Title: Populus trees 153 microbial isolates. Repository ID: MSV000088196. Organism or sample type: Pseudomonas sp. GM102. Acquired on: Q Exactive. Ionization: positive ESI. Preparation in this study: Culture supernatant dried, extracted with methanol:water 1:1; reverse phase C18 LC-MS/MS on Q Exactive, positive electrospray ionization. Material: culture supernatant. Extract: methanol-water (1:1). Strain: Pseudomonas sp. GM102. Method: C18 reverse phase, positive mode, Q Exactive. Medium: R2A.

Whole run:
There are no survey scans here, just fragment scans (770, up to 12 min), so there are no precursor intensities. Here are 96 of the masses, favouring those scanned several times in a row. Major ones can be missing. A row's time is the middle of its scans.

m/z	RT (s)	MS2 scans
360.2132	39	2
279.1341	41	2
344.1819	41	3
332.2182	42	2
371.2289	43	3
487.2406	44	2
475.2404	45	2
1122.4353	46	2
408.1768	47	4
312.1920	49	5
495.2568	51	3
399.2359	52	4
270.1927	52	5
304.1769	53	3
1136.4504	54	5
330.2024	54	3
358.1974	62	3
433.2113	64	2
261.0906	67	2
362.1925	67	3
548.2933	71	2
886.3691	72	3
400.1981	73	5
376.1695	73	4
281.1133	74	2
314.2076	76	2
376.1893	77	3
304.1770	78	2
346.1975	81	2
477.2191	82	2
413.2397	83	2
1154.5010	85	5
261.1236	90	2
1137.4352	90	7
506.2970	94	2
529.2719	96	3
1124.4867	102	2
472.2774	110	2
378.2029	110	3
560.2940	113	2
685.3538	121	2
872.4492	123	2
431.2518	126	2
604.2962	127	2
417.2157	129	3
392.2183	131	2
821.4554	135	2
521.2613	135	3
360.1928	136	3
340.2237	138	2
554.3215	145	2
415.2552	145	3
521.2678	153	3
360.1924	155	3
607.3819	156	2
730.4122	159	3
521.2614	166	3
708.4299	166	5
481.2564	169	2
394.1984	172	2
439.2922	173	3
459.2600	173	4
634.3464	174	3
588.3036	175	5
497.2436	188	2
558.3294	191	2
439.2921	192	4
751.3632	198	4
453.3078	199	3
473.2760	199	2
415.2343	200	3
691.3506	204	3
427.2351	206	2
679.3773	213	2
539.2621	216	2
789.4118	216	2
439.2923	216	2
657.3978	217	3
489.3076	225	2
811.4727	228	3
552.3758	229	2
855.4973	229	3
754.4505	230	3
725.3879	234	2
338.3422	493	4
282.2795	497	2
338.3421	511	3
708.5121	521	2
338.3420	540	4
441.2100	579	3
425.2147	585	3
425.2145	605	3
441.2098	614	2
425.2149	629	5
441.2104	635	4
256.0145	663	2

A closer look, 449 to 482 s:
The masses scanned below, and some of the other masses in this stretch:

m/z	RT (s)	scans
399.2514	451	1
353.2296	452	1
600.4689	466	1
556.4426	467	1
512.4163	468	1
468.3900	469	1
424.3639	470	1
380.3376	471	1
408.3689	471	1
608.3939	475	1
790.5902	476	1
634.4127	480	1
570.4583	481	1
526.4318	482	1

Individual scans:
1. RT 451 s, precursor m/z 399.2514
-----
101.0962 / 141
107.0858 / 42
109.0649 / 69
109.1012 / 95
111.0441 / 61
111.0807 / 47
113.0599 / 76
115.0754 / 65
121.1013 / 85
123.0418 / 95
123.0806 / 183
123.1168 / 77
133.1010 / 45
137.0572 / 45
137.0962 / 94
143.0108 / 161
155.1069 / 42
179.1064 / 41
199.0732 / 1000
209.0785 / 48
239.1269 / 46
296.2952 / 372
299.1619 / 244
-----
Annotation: Likely Tri(butoxyethyl)phosphate, CCCCOCCOP(=O)(OCCOCCCC)OCCOCCCC (C18H39O7P, [M+H]+). Class: Organic phosphoric acids and derivatives.
Possible structures for C18H39O7P [M+H]+ (probability):
Tri(butoxyethyl)phosphate, CCCCOCCOP(=O)(OCCOCCCC)OCCOCCCC 0.89
other 0.11
Peak assignments:
101.0962 C6H13O+ (*CCOCCCC)
107.0858 C8H11+
109.0649 C7H9O+
109.1012 C8H13+
111.0441 C6H7O2+
111.0807 C7H11O+
113.0599 C6H9O2+
115.0754 C6H11O2+
121.1013 C9H13+
123.0806 C8H11O+
123.1168 C9H15+
133.1010 C10H13+
137.0962 C9H13O+
143.0108 C2H8O5P+
155.1069 C9H15O2+
179.1064 C11H15O2+
199.0732 C6H16O5P+
299.1619 C12H28O6P+ (*OP(=O)(OCCOCCCC)OCCOCCCC)

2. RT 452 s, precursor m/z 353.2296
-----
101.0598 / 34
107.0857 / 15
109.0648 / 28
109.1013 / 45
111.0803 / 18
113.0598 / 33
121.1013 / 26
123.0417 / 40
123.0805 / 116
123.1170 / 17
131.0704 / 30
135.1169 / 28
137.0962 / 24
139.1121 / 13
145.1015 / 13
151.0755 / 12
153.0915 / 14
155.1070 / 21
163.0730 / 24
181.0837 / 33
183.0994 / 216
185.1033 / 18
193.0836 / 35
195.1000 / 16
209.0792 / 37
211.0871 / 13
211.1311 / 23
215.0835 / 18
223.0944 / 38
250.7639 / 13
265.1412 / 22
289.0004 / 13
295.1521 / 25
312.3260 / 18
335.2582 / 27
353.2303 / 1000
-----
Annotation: C18H34NaO5+; most likely C18H34O5 as [M+Na]+. No structure assigned.
Peak assignments:
101.0598 C5H9O2+
107.0857 C8H11+
109.0648 C7H9O+
109.1013 C8H13+
111.0803 C7H11O+
113.0598 C6H9O2+
121.1013 C9H13+
123.0417 C5H8NaO2+
123.0805 C8H11O+
123.1170 C9H15+
131.0704 C6H11O3+
135.1169 C10H15+
137.0962 C9H13O+
139.1121 C9H15O+
145.1015 C11H13+
151.0755 C9H11O2+
153.0915 C9H13O2+
155.1070 C9H15O2+
163.0730 C8H12NaO2+
181.0837 C8H14NaO3+
183.0994 C8H16NaO3+
193.0836 C9H14NaO3+
195.1000 C9H16NaO3+
209.0792 C9H14NaO4+
211.1311 C10H20NaO3+
223.0944 C10H16NaO4+
265.1412 C13H22NaO4+ loss of C5H12O
295.1521 C14H24NaO5+ loss of C4H10
353.2303 C18H34NaO5+ precursor

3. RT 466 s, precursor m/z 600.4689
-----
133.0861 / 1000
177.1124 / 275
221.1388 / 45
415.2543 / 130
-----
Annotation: Likely Polidocanol, CCCCCCCCCCCCOCCOCCOCCOCCOCCOCCOCCOCCOCCO or a close isomer (C30H62O10, [M+NH4]+). Class: Organooxygen compounds.
Peak assignments:
133.0861 C6H13O3+
177.1124 C8H17O4+
221.1388 C10H21O5+
415.2543 C18H39O10+

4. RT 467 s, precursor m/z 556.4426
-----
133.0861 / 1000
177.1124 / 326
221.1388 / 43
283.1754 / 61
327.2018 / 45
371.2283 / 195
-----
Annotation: [M+NH4]+ of C28H58O9; a weak lead is Octaethylene glycol monododecyl ether, CCCCCCCCCCCCOCCOCCOCCOCCOCCOCCOCCOCCO or something close to it. Class: Organooxygen compounds.
Peak assignments:
133.0861 C6H13O3+
177.1124 C8H17O4+
221.1388 C10H21O5+
283.1754 C12H27O7+
327.2018 C14H31O8+
371.2283 C16H35O9+

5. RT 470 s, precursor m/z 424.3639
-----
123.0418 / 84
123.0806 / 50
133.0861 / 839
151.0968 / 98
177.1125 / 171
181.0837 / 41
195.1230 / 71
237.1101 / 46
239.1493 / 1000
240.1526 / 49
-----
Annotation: Likely Laureth-5, CCCCCCCCCCCCOCCOCCOCCOCCOCCO or a close isomer (C22H46O6, [M+NH4]+). Class: Organooxygen compounds.
Possible structures for C22H46O6 [M+NH4]+ (probability):
Laureth-5, CCCCCCCCCCCCOCCOCCOCCOCCOCCO 0.44
CCCCCCCCCCC(C)OCCOCCOCCOCCOCCO 0.17
CCCCCCCCCC(CC)OCCOCCOCCOCCOCCO 0.04
CCCCCCCC(CCCC)OCCOCCOCCOCCOCCO 0.03
other 0.32
Peak assignments:
123.0806 C8H11O+
151.0968 C6H15O4+
195.1230 C8H19O5+
239.1493 C10H23O6+

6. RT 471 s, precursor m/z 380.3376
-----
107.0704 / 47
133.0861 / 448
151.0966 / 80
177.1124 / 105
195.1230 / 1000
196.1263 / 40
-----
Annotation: [M+NH4]+ of C20H42O5; a weak lead is 3,6,9,12-Tetraoxatetracosan-1-ol, CCCCCCCCCCCCOCCOCCOCCOCCO or something close to it. Class: Organooxygen compounds.
Peak assignments:
107.0704 C4H11O3+
151.0966 C6H15O4+
195.1230 C8H19O5+

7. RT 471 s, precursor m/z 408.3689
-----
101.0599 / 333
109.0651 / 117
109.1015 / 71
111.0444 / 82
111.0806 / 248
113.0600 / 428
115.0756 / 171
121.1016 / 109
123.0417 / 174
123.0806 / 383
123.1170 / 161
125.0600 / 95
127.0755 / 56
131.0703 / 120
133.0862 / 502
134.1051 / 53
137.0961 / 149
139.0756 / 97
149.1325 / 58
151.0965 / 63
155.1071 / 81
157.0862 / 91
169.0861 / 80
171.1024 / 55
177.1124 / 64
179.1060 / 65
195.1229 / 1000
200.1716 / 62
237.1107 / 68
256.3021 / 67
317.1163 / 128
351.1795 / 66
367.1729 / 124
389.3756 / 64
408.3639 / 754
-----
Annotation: Low-mass fragments fit 171.1024 C9H15O3+, 157.0862 C8H13O3+, 155.1071 C9H15O2+, 151.0965 C6H15O4+, 149.1325 C11H17+, 137.0961 C9H13O+, 133.0862 C6H13O3+, 131.0703 C6H11O3+, 127.0755 C7H11O2+, 125.0600 C7H9O2+, 123.1170 C9H15+, 123.0806 C8H11O+, 121.1016 C9H13+, 115.0756 C6H11O2+, 113.0600 C6H9O2+, 111.0806 C7H11O+, 111.0444 C6H7O2+, 109.1015 C8H13+, 109.0651 C7H9O+, 101.0599 C5H9O2+. No confident formula. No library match.

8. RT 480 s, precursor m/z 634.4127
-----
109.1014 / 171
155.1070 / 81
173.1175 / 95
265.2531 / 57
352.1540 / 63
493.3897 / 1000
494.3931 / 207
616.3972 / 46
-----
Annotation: Low-mass fragments fit 173.1175 C9H17O3+, 155.1070 C9H15O2+, 109.1014 C8H13+. Tentative formulas, best first: C39H56NO6+ 0.12. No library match.

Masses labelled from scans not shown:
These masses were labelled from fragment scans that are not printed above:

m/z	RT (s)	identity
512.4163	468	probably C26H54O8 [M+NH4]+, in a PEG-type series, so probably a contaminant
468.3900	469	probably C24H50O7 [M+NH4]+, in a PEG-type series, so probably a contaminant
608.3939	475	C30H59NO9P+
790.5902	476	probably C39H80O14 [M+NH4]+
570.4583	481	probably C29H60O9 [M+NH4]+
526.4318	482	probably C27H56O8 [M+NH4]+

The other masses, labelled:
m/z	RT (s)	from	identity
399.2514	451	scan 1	likely Tri(butoxyethyl)phosphate, C18H39O7P [M+H]+, usually a lab contaminant
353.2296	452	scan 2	probably C18H34O5 [M+Na]+
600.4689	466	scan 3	likely Polidocanol or an isomer, C30H62O10 [M+NH4]+, usually a lab contaminant
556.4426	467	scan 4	tentatively Octaethylene glycol monododecyl ether or an isomer, C28H58O9 [M+NH4]+, usually a lab contaminant
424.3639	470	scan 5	likely Laureth-5 or an isomer, C22H46O6 [M+NH4]+, usually a lab contaminant
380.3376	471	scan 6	tentatively 3,6,9,12-Tetraoxatetracosan-1-ol or an isomer, C20H42O5 [M+NH4]+, usually a lab contaminant
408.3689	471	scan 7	unassigned
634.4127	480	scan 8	unassigned